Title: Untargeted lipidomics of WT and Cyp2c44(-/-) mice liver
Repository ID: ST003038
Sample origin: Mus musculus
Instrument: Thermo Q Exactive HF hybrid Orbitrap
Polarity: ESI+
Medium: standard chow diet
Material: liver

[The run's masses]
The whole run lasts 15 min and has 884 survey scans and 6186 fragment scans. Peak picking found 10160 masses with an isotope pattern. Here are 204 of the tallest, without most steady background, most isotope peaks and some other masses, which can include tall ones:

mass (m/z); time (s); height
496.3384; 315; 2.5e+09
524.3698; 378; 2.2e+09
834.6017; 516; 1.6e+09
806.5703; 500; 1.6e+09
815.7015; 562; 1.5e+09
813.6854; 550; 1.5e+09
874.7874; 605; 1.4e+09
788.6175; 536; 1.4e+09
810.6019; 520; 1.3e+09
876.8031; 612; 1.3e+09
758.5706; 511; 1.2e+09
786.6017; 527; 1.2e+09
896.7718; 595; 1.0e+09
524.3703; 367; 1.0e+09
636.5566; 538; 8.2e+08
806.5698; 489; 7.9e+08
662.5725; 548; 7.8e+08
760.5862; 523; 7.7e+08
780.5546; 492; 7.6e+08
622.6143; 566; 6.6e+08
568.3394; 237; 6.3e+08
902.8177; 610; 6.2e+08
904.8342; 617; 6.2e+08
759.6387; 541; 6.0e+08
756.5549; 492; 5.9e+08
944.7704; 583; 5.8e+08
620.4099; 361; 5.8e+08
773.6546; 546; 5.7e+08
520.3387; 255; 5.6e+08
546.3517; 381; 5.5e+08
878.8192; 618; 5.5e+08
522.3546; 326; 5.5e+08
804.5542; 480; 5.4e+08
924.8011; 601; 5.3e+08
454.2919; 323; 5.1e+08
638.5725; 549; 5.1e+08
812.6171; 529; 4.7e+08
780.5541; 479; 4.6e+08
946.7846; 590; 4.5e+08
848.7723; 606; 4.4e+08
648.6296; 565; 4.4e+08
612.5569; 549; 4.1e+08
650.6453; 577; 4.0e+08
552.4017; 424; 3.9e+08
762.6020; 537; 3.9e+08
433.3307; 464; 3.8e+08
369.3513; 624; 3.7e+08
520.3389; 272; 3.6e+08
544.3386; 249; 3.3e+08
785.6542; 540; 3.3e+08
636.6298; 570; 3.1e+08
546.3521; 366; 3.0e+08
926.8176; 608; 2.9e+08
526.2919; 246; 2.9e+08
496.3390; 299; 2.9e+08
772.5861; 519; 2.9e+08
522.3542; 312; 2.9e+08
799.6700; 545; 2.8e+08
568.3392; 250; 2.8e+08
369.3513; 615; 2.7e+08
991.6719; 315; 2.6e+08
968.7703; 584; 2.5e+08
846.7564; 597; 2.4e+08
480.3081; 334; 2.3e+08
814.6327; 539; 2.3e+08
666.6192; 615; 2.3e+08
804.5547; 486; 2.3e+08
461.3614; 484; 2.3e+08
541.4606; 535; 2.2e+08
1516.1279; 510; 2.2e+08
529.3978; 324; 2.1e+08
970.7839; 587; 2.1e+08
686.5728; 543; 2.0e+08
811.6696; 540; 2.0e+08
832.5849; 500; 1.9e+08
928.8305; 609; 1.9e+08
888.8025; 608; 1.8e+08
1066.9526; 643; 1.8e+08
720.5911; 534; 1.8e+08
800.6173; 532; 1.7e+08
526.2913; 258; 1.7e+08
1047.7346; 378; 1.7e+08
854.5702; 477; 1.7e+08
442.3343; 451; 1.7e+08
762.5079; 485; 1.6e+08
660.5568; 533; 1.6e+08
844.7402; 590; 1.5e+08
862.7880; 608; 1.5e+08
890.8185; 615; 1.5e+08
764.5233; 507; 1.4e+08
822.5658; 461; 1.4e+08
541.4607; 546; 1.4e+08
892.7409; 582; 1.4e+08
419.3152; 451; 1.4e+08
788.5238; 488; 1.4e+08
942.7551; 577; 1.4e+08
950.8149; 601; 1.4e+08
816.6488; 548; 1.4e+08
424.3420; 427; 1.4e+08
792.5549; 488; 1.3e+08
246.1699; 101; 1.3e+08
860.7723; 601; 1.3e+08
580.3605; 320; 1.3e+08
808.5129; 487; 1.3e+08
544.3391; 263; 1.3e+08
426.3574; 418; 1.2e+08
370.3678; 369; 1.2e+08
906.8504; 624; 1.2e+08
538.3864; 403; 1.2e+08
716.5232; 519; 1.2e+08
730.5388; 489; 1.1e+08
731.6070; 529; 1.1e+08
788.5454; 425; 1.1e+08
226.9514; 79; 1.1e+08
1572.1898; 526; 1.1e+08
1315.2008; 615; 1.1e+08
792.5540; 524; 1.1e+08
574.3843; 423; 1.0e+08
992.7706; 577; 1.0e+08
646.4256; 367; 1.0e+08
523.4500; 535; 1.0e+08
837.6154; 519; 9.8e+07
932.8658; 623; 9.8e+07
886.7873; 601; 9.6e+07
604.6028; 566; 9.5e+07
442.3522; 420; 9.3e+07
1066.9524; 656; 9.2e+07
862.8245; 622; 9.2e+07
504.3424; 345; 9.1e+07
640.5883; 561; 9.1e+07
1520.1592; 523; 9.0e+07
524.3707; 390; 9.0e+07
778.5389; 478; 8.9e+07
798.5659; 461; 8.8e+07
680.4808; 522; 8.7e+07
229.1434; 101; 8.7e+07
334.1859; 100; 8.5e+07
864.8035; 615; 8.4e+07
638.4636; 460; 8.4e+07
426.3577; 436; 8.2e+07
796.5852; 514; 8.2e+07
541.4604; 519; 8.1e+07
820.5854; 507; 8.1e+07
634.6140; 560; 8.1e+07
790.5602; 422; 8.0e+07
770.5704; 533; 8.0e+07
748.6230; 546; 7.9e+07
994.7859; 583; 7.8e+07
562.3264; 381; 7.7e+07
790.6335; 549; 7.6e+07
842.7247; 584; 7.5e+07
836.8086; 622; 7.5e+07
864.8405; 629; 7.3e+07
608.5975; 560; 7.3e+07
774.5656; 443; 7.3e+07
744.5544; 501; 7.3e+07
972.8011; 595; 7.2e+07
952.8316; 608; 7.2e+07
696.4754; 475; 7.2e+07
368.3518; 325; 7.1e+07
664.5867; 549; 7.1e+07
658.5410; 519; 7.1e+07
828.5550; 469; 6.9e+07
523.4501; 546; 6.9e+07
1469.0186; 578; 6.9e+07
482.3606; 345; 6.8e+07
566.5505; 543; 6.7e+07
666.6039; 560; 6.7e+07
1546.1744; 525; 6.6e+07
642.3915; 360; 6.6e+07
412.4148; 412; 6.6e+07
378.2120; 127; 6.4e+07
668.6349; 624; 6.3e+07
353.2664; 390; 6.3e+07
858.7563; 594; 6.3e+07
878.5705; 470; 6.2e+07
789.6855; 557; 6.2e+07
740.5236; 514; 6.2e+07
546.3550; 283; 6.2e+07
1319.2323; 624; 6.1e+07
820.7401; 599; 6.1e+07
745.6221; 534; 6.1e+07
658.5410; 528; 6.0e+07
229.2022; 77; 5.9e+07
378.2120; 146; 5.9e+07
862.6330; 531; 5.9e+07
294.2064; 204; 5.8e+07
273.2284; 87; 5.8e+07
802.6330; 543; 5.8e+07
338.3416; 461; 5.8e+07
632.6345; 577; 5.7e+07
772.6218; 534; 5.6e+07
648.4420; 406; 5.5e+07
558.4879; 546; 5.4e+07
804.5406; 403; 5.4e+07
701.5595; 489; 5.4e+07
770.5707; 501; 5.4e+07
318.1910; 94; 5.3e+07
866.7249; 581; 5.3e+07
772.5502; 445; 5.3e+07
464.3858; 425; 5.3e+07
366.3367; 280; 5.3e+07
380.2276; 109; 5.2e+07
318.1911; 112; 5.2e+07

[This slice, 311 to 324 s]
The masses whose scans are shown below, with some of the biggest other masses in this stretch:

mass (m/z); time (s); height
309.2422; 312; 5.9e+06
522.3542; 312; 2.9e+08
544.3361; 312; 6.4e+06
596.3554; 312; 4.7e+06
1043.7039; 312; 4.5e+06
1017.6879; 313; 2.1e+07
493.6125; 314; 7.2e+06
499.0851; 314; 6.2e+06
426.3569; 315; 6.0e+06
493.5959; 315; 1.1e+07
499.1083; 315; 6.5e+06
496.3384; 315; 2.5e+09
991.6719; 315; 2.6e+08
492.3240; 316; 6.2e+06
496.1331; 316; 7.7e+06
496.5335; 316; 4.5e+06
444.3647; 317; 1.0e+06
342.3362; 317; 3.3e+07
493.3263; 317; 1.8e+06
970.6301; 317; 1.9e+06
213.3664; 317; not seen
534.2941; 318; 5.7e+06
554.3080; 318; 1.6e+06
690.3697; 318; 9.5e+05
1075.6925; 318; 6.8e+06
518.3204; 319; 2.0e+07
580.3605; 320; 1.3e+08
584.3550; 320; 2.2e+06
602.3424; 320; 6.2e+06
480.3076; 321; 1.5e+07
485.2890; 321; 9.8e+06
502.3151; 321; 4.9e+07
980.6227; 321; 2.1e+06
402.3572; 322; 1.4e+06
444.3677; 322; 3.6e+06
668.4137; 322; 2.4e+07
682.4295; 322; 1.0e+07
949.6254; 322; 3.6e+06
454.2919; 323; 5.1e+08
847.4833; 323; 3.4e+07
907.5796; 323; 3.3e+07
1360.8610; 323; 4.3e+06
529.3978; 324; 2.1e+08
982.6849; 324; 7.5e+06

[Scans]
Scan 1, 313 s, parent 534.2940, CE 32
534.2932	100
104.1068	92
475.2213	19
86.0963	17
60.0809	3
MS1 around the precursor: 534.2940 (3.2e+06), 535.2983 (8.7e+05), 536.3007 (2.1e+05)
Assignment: Probably LPC 16:0, C24H50NO7P, as [M+K]+. Estimated probability 0.82.
Assigned peaks: 86.0963 C5H12N+; 104.1068 C5H14NO+; 475.2213 C21H41KO7P+ loss of C3H9N; 534.2932 precursor

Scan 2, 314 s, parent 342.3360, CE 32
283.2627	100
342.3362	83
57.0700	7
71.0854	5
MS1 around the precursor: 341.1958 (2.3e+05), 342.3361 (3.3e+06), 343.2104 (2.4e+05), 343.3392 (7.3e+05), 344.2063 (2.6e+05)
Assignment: [M]+ of C21H44NO2; probably hexadecanoylcholine, CCCCCCCCCCCCCCCC(=O)OCC[N+](C)(C)C or a near isomer. Estimated probability 0.71.
Assigned peaks: 57.0700 C4H9+; 71.0854 C5H11+; 283.2627 C18H35O2+ loss of C3H9N; 342.3362 precursor

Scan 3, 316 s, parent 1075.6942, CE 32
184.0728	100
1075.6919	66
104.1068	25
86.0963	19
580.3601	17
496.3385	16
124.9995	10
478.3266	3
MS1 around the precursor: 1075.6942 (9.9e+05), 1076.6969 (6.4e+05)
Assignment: By mass alone: 104.1068 C5H14NO+, 86.0963 C5H12N+. Often a marker: 104.1068 (choline); isomers are possible.

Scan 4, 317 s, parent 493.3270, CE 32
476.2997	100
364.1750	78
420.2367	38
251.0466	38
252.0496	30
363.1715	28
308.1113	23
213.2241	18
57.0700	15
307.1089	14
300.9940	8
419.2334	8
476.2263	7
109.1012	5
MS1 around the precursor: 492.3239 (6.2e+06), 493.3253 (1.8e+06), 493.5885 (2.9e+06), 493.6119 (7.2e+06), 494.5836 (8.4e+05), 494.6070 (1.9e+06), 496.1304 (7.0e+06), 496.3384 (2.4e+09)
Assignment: The ion is C28H47NO4P+. The selected precursor is its M+1 isotope peak. The spectrum may be mixed.

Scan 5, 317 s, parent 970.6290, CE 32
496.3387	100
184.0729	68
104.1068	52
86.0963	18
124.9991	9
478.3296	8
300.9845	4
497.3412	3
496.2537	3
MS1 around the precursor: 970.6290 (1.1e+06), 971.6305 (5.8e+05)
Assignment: By mass alone: 104.1068 C5H14NO+, 86.0963 C5H12N+. Often a marker: 104.1068 (choline); isomers are possible.

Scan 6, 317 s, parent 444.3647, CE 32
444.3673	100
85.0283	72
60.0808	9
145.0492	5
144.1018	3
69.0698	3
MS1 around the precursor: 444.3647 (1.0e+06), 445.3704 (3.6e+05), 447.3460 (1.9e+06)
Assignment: By mass alone: 85.0283 C4H5O2+, 60.0808 C3H10N+. Often a marker: 85.0283 (the acylcarnitine marker); isomers are possible.

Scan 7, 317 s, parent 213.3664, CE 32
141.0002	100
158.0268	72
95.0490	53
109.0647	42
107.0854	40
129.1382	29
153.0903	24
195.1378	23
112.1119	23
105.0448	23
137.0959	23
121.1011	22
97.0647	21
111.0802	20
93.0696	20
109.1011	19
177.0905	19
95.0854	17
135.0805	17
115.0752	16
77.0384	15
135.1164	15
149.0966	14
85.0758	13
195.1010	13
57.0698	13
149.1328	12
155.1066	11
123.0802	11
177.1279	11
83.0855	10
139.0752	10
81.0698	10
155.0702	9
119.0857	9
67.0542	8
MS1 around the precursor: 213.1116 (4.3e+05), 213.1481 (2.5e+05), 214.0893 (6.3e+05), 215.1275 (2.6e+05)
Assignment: Not annotated.

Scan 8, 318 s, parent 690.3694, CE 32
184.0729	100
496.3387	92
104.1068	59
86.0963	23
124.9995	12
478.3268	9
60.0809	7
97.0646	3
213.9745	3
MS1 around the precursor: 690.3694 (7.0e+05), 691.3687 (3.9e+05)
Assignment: By mass alone: 104.1068 C5H14NO+, 86.0963 C5H12N+, 60.0809 C3H10N+. Often a marker: 104.1068 (choline); isomers are possible. Ranked ion formulas (unconfirmed): C33H56NO14+, score 0.32.

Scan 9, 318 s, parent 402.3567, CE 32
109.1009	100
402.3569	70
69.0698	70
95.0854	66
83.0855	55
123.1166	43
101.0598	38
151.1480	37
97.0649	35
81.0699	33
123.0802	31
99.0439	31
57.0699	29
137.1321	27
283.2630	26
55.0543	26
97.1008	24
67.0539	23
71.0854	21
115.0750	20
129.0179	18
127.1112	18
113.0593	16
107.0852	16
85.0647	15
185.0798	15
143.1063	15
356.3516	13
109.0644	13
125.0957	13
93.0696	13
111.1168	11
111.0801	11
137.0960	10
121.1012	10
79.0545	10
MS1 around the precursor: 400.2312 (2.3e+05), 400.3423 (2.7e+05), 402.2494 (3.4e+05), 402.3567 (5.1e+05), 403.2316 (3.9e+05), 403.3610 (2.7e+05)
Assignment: Ion formula probably C23H48NO4+. Another ion of the same compound would help confirm this. Estimated probability 0.66.
Assigned peaks: 55.0543 C4H7+; 57.0699 C4H9+; 67.0539 C5H7+; 69.0698 C5H9+; 71.0854 C5H11+; 79.0545 C6H7+; 81.0699 C6H9+; 83.0855 C6H11+; 85.0647 C5H9O+; 93.0696 C7H9+; 95.0854 C7H11+; 97.0649 C6H9O+; 97.1008 C7H13+; 99.0439 C5H7O2+; 101.0598 C5H9O2+; 107.0852 C8H11+; 109.0644 C7H9O+; 109.1009 C8H13+; 111.0801 C7H11O+; 111.1168 C8H15+; 113.0593 C6H9O2+; 115.0750 C6H11O2+; 125.0957 C8H13O+; 127.1112 C8H15O+; 137.0960 C9H13O+; 137.1321 C10H17+; 143.1063 C8H15O2+; 151.1480 C11H19+; 283.2630 C18H35O2+; 356.3516 C22H46NO2+ loss of CH2O2; 402.3569 precursor

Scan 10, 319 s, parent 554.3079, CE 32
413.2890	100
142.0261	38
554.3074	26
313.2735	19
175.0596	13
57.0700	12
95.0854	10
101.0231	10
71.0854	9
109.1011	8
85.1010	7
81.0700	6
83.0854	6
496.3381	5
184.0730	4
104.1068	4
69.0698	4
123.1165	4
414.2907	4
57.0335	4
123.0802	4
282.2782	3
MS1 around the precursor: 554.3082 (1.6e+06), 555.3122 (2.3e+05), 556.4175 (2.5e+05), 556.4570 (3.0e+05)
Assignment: Probably PE 20:1;O2, C25H48NO10P, as [M+H]+. Estimated probability 0.82.
Assigned peaks: 57.0700 C4H9+; 71.0854 C5H11+; 81.0700 C6H9+; 83.0854 C6H11+; 85.1010 C6H13+; 95.0854 C7H11+; 101.0231 C4H5O3+; 104.1068 C5H14NO+; 109.1011 C8H13+; 142.0261 C2H9NO4P+; 175.0596 C7H11O5+; 184.0730 C5H15NO4P+; 313.2735 C19H37O3+; 413.2890 C23H41O6+; 554.3074 precursor

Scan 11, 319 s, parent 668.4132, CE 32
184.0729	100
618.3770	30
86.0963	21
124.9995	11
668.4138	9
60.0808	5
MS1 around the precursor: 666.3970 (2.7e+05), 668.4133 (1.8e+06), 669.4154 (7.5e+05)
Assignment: By mass alone: 86.0963 C5H12N+. Ranked ion formulas (unconfirmed): C32H63NO11P+, score 0.42; C37H59NNaO8+, score 0.29.

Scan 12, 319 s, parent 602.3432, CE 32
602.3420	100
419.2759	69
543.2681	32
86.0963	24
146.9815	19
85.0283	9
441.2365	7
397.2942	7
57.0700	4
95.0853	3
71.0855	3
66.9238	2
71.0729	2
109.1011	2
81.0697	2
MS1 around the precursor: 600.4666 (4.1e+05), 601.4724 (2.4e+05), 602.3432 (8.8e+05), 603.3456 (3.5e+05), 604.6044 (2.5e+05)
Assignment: Tentatively the lipid PC 20:1;O (C28H54NO9P, [M+Na]+). Estimated probability 0.68.
Assigned peaks: 57.0700 C4H9+; 71.0855 C5H11+; 85.0283 C4H5O2+; 86.0963 C5H12N+; 95.0853 C7H11+; 146.9815 C2H5NaO4P+; 441.2365 C21H39NaO6P+; 543.2681 C25H45NaO9P+ loss of C3H9N; 602.3420 precursor

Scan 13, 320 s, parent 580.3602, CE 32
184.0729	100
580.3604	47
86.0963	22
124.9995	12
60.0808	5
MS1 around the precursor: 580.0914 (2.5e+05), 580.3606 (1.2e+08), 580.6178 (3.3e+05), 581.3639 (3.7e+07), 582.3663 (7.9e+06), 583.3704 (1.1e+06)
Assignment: Elutes with scan 12, and the two masses fit one molecule, C28H54NO9P, as [M+Na]+ there and [M+H]+ here. So this ion is probably C28H55NO9P+.
Assigned peaks: 60.0808 C3H10N+; 86.0963 C5H12N+; 124.9995 C2H6O4P+; 184.0729 C5H15NO4P+; 580.3604 precursor

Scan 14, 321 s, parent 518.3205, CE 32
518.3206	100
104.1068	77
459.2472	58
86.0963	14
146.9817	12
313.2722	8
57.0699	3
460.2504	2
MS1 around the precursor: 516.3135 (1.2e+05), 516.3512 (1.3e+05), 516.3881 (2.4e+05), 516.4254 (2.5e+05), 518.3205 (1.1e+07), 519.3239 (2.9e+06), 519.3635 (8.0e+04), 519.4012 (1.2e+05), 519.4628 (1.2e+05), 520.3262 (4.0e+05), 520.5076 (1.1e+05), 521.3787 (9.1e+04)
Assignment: Elutes with scan 1, and the two masses fit one molecule, C24H50NO7P, as [M+K]+ there and [M+Na]+ here. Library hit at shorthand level: LPC 16:0 | C24H50NO7P | [M+Na]+.
Assigned peaks: 86.0963 C5H12N+; 104.1068 C5H14NO+; 146.9817 C2H5NaO4P+; 313.2722 C19H37O3+; 459.2472 C21H41NaO7P+ loss of C3H9N; 518.3206 precursor

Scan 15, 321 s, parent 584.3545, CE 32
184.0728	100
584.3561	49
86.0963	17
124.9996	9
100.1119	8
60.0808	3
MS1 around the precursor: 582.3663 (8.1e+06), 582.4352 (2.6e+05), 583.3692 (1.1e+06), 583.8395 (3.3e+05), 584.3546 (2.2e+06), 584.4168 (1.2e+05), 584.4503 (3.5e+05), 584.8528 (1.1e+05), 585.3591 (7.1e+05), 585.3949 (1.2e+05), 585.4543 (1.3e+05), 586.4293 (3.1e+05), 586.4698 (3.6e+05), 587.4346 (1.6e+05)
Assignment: By mass alone: 100.1119 C6H14N+, 86.0963 C5H12N+.

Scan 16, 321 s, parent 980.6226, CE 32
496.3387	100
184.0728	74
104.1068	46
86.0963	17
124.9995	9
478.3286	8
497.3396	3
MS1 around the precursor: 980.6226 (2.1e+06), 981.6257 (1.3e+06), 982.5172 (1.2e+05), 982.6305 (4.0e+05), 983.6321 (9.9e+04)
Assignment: By mass alone: 104.1068 C5H14NO+, 86.0963 C5H12N+. Often a marker: 104.1068 (choline); isomers are possible.

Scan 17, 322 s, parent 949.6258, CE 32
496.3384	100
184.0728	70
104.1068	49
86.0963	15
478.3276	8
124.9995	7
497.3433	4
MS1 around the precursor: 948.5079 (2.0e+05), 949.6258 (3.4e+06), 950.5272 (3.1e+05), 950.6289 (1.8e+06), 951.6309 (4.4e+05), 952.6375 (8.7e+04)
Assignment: By mass alone: 104.1068 C5H14NO+, 86.0963 C5H12N+. Often a marker: 104.1068 (choline); isomers are possible.

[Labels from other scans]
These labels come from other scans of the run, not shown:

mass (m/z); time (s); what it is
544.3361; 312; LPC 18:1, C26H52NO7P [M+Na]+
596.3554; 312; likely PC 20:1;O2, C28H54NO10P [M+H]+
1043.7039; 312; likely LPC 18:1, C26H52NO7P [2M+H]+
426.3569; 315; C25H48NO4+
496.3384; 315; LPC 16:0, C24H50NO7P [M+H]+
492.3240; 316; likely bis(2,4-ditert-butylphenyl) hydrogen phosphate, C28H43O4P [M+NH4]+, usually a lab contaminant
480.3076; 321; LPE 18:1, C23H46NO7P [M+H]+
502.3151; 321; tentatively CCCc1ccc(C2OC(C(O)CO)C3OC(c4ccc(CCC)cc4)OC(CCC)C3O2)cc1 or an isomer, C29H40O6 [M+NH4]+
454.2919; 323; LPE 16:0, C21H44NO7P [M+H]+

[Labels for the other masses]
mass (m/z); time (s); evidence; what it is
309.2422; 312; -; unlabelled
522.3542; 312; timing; probably [M+H]+ of the molecule that gives 544.3361 (LPC 18:1)
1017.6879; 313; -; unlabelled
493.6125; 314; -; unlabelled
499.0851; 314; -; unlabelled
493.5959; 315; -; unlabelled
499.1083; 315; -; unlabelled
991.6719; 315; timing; probably [2M+H]+ of the molecule that gives 496.3384 (LPC 16:0)
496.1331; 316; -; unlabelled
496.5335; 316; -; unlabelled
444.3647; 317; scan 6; unlabelled
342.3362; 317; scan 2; likely hexadecanoylcholine or an isomer, C21H44NO2 [M]+
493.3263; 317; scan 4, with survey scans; probably an isotope peak of 492.3240
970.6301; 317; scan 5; unlabelled
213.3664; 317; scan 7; unlabelled
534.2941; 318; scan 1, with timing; probably [M+K]+ of the molecule that gives 518.3204 (putatively LPC 16:0)
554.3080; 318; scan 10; likely PE 20:1;O2, C25H48NO10P [M+H]+
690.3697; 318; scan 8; unlabelled
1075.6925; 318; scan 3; unlabelled
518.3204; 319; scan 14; putatively LPC 16:0, C24H50NO7P [M+Na]+
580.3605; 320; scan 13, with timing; probably [M+H]+ of the molecule that gives 602.3424 (tentatively PC 20:1;O)
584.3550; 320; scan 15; unlabelled
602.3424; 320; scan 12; tentatively PC 20:1;O, C28H54NO9P [M+Na]+
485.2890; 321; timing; probably [M+H]+ of the molecule that gives 502.3151 (C29H40O6)
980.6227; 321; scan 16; unlabelled
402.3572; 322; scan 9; tentatively C23H48NO4+
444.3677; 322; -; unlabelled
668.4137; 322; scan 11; unlabelled
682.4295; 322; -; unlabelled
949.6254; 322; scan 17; unlabelled
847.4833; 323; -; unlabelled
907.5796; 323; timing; probably [2M+H]+ of the molecule that gives 454.2919 (LPE 16:0)
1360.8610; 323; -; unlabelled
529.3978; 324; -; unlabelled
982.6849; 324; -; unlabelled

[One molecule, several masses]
- At 312 s, 2 masses probably come from one molecule, LPC 18:1 (C26H52NO7P): 544.3361 [M+Na]+ and 522.3542 [M+H]+.
- At 315 s, 2 masses probably come from one molecule, LPC 16:0 (C24H50NO7P): 496.3384 [M+H]+ and 991.6719 [2M+H]+.
- At 319 s, 2 masses probably come from one molecule, putatively LPC 16:0 (C24H50NO7P): 518.3204 [M+Na]+ and 534.2941 [M+K]+.
- At 320 s, 2 masses probably come from one molecule, tentatively PC 20:1;O (C28H54NO9P): 602.3424 [M+Na]+ and 580.3605 [M+H]+.
- At 321 s, 2 masses probably come from one molecule, tentatively CCCc1ccc(C2OC(C(O)CO)C3OC(c4ccc(CCC)cc4)OC(CCC)C3O2)cc1 or an isomer (C29H40O6): 502.3151 [M+NH4]+ and 485.2890 [M+H]+.
- At 323 s, 2 masses probably come from one molecule, LPE 16:0 (C21H44NO7P): 454.2919 [M+H]+ and 907.5796 [2M+H]+.